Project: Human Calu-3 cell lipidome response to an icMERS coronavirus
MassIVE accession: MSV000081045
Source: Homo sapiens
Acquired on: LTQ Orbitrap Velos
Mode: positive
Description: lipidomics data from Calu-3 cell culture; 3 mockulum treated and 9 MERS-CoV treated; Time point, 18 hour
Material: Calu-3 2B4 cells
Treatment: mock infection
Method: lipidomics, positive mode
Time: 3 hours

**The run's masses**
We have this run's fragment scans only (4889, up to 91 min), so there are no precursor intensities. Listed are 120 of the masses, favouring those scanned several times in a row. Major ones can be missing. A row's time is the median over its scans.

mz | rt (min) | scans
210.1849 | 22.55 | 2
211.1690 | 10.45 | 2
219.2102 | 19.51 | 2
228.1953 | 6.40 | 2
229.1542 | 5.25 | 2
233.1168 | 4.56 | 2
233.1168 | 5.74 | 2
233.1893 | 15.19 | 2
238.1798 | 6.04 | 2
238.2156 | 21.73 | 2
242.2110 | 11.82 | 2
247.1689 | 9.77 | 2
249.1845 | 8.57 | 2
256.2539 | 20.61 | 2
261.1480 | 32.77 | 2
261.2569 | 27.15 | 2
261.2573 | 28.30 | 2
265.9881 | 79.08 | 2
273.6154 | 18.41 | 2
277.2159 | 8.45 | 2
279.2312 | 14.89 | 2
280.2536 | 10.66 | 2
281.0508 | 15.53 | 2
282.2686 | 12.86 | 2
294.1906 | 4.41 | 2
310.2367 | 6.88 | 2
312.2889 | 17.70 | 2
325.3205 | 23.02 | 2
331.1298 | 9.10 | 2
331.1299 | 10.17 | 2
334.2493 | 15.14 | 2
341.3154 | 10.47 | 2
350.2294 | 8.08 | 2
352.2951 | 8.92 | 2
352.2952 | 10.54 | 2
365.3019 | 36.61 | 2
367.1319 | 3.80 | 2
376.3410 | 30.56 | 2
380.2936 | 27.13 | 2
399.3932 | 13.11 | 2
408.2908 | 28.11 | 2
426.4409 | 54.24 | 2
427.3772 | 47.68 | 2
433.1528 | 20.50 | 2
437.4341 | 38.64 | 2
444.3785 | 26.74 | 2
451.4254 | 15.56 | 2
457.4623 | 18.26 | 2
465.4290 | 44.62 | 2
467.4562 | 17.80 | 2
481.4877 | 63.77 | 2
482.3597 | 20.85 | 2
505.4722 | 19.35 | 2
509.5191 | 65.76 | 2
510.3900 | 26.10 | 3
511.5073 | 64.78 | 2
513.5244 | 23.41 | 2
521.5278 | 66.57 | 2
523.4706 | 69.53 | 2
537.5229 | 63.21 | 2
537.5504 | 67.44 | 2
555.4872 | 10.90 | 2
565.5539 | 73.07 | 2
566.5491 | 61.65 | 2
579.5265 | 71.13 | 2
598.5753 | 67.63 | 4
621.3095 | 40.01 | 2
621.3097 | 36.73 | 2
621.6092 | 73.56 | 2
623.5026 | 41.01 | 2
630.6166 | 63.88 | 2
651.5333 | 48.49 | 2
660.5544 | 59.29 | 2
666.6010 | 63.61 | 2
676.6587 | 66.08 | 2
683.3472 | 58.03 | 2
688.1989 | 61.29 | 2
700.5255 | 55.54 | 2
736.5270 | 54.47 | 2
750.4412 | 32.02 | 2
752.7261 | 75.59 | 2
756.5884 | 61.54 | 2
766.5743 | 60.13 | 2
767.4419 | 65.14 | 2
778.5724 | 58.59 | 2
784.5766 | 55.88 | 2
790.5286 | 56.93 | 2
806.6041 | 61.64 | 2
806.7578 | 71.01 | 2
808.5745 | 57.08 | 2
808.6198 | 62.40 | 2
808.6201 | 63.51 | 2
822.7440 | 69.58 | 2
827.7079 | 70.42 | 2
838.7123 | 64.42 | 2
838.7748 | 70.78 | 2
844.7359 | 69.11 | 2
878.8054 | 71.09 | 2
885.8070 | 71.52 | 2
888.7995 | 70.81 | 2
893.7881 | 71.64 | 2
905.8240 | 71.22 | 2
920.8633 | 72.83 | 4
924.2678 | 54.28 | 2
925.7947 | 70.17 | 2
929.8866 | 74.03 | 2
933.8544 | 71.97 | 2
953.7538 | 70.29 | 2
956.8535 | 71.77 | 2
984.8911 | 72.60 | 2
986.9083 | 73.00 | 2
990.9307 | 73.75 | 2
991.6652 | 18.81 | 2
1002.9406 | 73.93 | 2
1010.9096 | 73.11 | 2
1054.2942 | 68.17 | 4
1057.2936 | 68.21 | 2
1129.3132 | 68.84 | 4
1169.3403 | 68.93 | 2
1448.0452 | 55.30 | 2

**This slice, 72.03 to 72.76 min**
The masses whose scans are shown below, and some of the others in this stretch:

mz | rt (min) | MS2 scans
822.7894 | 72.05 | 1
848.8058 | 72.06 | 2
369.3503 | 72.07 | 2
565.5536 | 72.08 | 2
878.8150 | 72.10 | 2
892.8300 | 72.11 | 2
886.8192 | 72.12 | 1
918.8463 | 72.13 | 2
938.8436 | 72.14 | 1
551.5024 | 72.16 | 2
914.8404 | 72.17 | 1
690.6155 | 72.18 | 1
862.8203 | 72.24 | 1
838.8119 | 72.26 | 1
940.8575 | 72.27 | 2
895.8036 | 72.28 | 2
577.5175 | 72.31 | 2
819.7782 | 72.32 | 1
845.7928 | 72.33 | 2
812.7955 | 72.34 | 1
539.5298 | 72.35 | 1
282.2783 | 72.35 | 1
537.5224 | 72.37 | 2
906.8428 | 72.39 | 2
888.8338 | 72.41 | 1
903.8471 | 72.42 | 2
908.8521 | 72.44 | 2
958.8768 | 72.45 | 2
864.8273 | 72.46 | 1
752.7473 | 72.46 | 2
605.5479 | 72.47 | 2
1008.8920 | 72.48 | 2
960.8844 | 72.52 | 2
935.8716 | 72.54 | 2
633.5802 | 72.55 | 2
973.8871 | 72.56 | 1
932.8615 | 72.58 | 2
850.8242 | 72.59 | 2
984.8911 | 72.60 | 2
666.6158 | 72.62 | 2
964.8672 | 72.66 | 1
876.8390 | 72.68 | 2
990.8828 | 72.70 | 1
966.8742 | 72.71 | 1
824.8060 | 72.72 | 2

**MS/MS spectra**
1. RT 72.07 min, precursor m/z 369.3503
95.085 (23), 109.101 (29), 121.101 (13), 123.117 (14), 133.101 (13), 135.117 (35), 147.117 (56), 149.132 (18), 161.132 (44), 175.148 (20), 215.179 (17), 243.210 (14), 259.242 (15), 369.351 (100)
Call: Composition C27H45+; not identified further. Likely class: Steroids and steroid derivatives.
Peak formulas, by exact mass: 369.351 C27H45+ precursor; 259.242 C19H31+; 243.210 C18H27+; 215.179 C16H23+; 175.148 C13H19+; 161.132 C12H17+; 149.132 C11H17+; 147.117 C11H15+; 135.117 C10H15+; 133.101 C10H13+; 123.117 C9H15+; 121.101 C9H13+; 109.101 C8H13+; 95.085 C7H11+

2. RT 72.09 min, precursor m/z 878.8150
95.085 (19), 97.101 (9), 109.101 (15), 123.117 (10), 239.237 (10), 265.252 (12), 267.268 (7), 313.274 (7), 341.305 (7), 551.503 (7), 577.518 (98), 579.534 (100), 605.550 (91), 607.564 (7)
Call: [M+NH4]+ of TG 52:1, C55H104O6 (rule-based lipid annotation). Sum composition; the individual chains are not resolved.
Peak formulas, by exact mass: 607.564 C39H75O4+; 605.550 C39H73O4+; 579.534 C37H71O4+; 577.518 C37H69O4+; 551.503 C35H67O4+; 341.305 C21H41O3+; 313.274 C19H37O3+; 267.268 C18H35O+; 265.252 C18H33O+; 239.237 C16H31O+; 123.117 C9H15+; 109.101 C8H13+; 97.101 C7H13+; 95.085 C7H11+

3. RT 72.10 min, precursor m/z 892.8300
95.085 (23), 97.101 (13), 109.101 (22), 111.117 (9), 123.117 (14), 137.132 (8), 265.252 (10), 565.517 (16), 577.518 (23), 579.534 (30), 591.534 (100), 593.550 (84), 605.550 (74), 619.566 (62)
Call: [M+NH4]+ of TG 53:1, C56H106O6 (rule-based lipid annotation). Sum composition; the individual chains are not resolved.
Peak formulas, by exact mass: 619.566 C40H75O4+; 605.550 C39H73O4+; 593.550 C38H73O4+; 591.534 C38H71O4+; 579.534 C37H71O4+; 577.518 C37H69O4+; 565.517 C36H69O4+; 265.252 C18H33O+; 137.132 C10H17+; 123.117 C9H15+; 111.117 C8H15+; 109.101 C8H13+; 97.101 C7H13+; 95.085 C7H11+

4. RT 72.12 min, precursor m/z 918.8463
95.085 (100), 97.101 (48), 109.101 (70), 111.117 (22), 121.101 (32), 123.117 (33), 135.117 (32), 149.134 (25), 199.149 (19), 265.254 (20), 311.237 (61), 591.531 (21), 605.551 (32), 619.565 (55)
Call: Best ion formula, uncertain: C58H112NO6+.
Peak formulas, by exact mass: 619.565 C40H75O4+; 605.551 C39H73O4+; 311.237 C22H31O+; 199.149 C15H19+; 135.117 C10H15+; 123.117 C9H15+; 121.101 C9H13+; 111.117 C8H15+; 109.101 C8H13+; 97.101 C7H13+; 95.085 C7H11+

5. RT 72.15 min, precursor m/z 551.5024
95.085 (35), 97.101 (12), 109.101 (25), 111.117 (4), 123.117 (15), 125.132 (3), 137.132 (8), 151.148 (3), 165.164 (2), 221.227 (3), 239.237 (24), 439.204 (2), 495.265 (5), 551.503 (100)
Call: Composition C35H67O4+; not identified further. Likely class: Glycerolipids.
Peak formulas, by exact mass: 551.503 C35H67O4+ precursor; 239.237 C16H31O+; 221.227 C16H29+; 165.164 C12H21+; 151.148 C11H19+; 137.132 C10H17+; 125.132 C9H17+; 123.117 C9H15+; 111.117 C8H15+; 109.101 C8H13+; 97.101 C7H13+; 95.085 C7H11+

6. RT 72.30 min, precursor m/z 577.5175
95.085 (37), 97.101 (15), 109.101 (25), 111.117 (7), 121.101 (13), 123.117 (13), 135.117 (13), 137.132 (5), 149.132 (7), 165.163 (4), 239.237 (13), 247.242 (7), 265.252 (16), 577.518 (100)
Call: Composition C37H69O4+; not identified further. Likely class: Glycerolipids.
Peak formulas, by exact mass: 577.518 C37H69O4+ precursor; 265.252 C18H33O+; 247.242 C18H31+; 239.237 C16H31O+; 165.163 C12H21+; 149.132 C11H17+; 137.132 C10H17+; 135.117 C10H15+; 123.117 C9H15+; 121.101 C9H13+; 111.117 C8H15+; 109.101 C8H13+; 97.101 C7H13+; 95.085 C7H11+

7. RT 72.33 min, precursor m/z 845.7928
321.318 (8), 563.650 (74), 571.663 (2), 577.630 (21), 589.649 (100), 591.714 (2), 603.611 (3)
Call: Best ion formula, uncertain: C55H105O5+. This scan alone may not settle the call.

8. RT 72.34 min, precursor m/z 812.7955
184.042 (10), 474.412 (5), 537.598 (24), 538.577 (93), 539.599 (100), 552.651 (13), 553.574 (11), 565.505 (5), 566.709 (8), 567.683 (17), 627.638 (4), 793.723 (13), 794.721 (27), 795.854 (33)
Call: Best ion formula, uncertain: C51H104NO5+. The selected precursor is its M+2 isotope peak.

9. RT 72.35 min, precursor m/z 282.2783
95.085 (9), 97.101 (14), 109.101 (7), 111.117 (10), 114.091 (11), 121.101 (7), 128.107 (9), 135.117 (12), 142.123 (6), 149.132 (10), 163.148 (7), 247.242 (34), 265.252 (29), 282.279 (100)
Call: Tentatively the lipid FA 18:1 amide (C18H35NO, [M+H]+).
Peak formulas, by exact mass: 282.279 C18H36NO+ precursor; 265.252 C18H33O+ (loss of NH3); 247.242 C18H31+ (loss of H2O + NH3); 149.132 C11H17+; 142.123 C8H16NO+; 135.117 C10H15+; 128.107 C7H14NO+; 121.101 C9H13+; 114.091 C6H12NO+; 111.117 C8H15+; 109.101 C8H13+; 97.101 C7H13+; 95.085 C7H11+

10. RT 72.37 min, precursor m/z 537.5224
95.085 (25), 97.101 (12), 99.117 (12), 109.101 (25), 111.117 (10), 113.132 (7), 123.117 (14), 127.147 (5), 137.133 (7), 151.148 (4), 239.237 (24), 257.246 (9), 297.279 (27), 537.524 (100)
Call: Ion C35H69O3+; neutral C35H68O3, RDBE 2; structure open.
Peak formulas, by exact mass: 537.524 C35H69O3+ precursor; 297.279 C19H37O2+; 257.246 C16H33O2+; 239.237 C16H31O+; 151.148 C11H19+; 137.133 C10H17+; 127.147 C9H19+; 123.117 C9H15+; 113.132 C8H17+; 111.117 C8H15+; 109.101 C8H13+; 99.117 C7H15+; 97.101 C7H13+; 95.085 C7H11+

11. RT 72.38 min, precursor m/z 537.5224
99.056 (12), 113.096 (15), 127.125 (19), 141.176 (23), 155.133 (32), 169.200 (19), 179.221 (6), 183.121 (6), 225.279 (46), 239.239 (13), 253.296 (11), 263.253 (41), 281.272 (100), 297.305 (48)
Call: Low-mass fragments fit 113.096 C7H13O+, 99.056 C4H7N2O+. Formula: undetermined. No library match.

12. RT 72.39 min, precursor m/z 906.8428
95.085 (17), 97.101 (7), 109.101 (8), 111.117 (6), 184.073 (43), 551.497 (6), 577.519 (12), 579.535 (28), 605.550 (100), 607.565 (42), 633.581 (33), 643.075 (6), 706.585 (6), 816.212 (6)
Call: Lipid: TG 54:1 (C57H108O6, [M+NH4]+).
Peak formulas, by exact mass: 633.581 C41H77O4+; 607.565 C39H75O4+; 605.550 C39H73O4+; 579.535 C37H71O4+; 577.519 C37H69O4+; 111.117 C8H15+; 109.101 C8H13+; 97.101 C7H13+; 95.085 C7H11+

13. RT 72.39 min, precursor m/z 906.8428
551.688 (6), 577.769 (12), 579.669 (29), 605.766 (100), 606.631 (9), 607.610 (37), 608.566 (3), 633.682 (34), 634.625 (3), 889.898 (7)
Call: Best ion formula, uncertain: C57H112NO6+. This scan alone may not settle the call.

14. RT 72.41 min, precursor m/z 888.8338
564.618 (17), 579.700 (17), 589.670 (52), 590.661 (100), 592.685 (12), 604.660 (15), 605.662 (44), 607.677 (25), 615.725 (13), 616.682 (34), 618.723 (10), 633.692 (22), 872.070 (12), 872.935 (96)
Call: Best ion formula, uncertain: C57H110NO5+. This scan alone may not settle the call.

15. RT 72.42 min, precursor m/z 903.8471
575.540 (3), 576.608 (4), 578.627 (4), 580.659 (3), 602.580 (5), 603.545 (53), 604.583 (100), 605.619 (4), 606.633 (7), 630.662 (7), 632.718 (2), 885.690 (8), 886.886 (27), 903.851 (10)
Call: Best ion formula, uncertain: C57H111N2O5+. This ion alone may not settle the call.

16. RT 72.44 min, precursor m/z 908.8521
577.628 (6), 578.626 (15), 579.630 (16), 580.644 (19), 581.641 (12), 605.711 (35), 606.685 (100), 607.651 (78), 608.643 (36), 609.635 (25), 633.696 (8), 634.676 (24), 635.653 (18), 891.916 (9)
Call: Best ion formula, uncertain: C57H112NO6+. The selected precursor is its M+2 isotope peak.

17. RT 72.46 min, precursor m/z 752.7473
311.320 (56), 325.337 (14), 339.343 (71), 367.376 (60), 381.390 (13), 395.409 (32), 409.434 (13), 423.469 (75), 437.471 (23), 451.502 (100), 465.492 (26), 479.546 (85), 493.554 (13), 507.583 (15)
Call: Best ion formula, uncertain: C48H98NO4+. Some main peaks are unassigned, so the spectrum may be mixed.

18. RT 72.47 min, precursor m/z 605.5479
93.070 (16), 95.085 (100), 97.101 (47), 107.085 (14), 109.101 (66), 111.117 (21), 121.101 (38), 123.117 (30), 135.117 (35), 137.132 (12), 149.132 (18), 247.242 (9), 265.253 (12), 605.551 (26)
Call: Composition C39H73O4+; not identified further. Likely class: Glycerolipids.
Peak formulas, by exact mass: 605.551 C39H73O4+ precursor; 265.253 C18H33O+; 247.242 C18H31+; 149.132 C11H17+; 137.132 C10H17+; 135.117 C10H15+; 123.117 C9H15+; 121.101 C9H13+; 111.117 C8H15+; 109.101 C8H13+; 107.085 C8H11+; 97.101 C7H13+; 95.085 C7H11+; 93.070 C7H9+

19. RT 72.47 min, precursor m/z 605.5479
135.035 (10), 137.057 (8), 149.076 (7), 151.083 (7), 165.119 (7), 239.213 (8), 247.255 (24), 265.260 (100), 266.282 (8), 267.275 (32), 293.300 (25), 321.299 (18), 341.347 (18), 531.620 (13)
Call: Composition C39H73O4+; not identified further. This scan alone may not settle the call. Some main peaks are unassigned, so the spectrum may be mixed.

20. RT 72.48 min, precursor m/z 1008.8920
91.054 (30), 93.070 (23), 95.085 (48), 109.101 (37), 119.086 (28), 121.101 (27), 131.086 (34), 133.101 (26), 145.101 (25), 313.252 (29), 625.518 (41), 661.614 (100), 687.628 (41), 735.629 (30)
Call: Lipid: TG 62:6 (C65H114O6, [M+NH4]+).
Peak formulas, by exact mass: 735.629 C49H83O4+; 687.628 C45H83O4+; 661.614 C43H81O4+; 625.518 C41H69O4+; 313.252 C22H33O+; 145.101 C11H13+; 133.101 C10H13+; 131.086 C10H11+; 121.101 C9H13+; 119.086 C9H11+; 109.101 C8H13+; 95.085 C7H11+; 93.070 C7H9+; 91.054 C7H7+

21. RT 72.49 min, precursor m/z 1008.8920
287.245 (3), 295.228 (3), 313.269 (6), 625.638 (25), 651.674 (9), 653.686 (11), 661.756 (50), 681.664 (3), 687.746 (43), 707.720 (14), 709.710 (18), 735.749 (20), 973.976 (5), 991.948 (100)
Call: Best ion formula, uncertain: C65H118NO6+.

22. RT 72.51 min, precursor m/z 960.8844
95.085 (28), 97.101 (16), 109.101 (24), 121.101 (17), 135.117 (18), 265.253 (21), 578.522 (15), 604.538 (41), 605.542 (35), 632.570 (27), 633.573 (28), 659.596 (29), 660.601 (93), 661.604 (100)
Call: Composition C61H116NO6+; not identified further. The selected precursor is its M+2 isotope peak.

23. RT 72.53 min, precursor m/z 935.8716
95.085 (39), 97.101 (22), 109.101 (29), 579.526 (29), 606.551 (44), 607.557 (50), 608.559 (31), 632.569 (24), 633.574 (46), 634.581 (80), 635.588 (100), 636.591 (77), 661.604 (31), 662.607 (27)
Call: Low-mass fragments fit 109.101 C8H13+, 97.101 C7H13+, 95.085 C7H11+. Formula: undetermined. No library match.

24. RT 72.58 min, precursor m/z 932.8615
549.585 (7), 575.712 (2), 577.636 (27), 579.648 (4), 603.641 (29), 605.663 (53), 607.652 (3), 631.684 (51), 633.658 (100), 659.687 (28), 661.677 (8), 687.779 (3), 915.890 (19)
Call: Best ion formula, uncertain: C59H114NO6+. This scan alone may not settle the call.

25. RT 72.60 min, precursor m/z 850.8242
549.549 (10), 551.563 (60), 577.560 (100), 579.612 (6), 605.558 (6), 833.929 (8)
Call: Best ion formula, uncertain: C54H108NO5+. This scan alone may not settle the call.

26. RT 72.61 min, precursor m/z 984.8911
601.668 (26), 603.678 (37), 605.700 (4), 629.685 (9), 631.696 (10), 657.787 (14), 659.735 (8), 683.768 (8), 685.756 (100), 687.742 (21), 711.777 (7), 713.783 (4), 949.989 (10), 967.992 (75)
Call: Best ion formula, uncertain: C63H118NO6+.
Peak formulas, by exact mass: 685.756 C49H97+; 603.678 C43H87+

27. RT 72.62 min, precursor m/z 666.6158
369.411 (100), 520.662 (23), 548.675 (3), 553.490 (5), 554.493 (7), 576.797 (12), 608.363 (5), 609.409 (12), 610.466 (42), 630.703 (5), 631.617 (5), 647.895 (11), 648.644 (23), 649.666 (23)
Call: Best ion formula, uncertain: C45H80NO2+. This scan alone may not settle the call.

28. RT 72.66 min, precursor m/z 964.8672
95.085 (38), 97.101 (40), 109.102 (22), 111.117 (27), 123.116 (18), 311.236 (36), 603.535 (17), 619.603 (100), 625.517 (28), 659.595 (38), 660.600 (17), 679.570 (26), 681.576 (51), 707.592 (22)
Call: Best ion formula, uncertain: C63H114NO5+.
Peak formulas, by exact mass: 659.595 C43H79O4+; 625.517 C41H69O4+; 619.603 C41H79O3+; 603.535 C39H71O4+; 311.236 C22H31O+; 123.116 C9H15+; 111.117 C8H15+; 109.102 C8H13+; 97.101 C7H13+; 95.085 C7H11+

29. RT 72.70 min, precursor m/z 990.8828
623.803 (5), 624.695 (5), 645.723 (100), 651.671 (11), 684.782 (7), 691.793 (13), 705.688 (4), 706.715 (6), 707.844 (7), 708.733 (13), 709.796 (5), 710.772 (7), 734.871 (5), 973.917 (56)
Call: Best ion formula, uncertain: C65H116NO5+. This scan alone may not settle the call.

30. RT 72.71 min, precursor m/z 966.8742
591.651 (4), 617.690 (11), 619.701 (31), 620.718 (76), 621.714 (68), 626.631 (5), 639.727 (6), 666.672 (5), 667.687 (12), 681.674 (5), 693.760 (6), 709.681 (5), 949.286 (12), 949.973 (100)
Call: Best ion formula, uncertain: C63H114NO5+. The selected precursor is its M+2 isotope peak.

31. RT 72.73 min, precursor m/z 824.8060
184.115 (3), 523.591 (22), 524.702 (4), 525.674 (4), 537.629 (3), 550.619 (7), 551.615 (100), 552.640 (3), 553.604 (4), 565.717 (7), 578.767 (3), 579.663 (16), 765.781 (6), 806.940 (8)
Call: Best ion formula, uncertain: C52H106NO5+. This scan alone may not settle the call.

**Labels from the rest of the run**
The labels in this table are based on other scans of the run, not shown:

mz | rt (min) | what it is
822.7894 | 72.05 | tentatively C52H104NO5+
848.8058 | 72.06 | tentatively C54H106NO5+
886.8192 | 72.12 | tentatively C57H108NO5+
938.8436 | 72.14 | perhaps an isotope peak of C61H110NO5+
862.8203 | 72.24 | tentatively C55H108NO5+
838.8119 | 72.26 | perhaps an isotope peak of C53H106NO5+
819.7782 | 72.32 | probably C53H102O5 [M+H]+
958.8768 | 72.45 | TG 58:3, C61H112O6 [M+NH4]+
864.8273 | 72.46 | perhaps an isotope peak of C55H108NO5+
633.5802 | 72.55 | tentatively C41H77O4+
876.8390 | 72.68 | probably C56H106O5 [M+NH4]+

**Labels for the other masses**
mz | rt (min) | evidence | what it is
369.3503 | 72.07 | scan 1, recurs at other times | C27H45+ (perhaps background, or a peak's tail)
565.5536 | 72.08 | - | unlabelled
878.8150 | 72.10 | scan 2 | TG 52:1, C55H104O6 [M+NH4]+
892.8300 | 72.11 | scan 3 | TG 53:1, C56H106O6 [M+NH4]+
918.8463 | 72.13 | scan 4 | tentatively C58H112NO6+
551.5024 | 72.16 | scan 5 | C35H67O4+
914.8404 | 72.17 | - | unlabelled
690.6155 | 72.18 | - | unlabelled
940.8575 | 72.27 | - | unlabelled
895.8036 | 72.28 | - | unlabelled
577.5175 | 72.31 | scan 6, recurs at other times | C37H69O4+ (perhaps background, or a peak's tail)
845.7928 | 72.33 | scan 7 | tentatively C55H105O5+
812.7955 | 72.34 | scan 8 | perhaps an isotope peak of C51H104NO5+
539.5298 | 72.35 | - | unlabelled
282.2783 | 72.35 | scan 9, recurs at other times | tentatively FA 18:1 amide, C18H35NO [M+H]+, usually a lab contaminant (perhaps background, or a peak's tail)
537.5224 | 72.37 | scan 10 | C35H69O3+
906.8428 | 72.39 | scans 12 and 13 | TG 54:1, C57H108O6 [M+NH4]+
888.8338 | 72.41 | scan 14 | tentatively C57H110NO5+
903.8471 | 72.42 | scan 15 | tentatively C57H111N2O5+
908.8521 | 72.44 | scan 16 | perhaps an isotope peak of C57H112NO6+
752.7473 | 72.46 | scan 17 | tentatively C48H98NO4+ (the spectrum may be mixed)
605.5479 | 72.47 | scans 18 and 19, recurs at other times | C39H73O4+ (perhaps background, or a peak's tail)
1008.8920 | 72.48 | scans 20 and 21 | TG 62:6, C65H114O6 [M+NH4]+
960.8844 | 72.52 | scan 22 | perhaps an isotope peak of C61H116NO6+
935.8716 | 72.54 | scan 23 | unlabelled
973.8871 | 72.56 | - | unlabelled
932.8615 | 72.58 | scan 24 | tentatively C59H114NO6+
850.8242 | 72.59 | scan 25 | tentatively C54H108NO5+
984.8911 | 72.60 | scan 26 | tentatively C63H118NO6+
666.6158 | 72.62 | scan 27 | tentatively C45H80NO2+
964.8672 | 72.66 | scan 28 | tentatively C63H114NO5+
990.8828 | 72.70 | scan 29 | tentatively C65H116NO5+
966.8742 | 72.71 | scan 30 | perhaps an isotope peak of C63H114NO5+
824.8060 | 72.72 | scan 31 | tentatively C52H106NO5+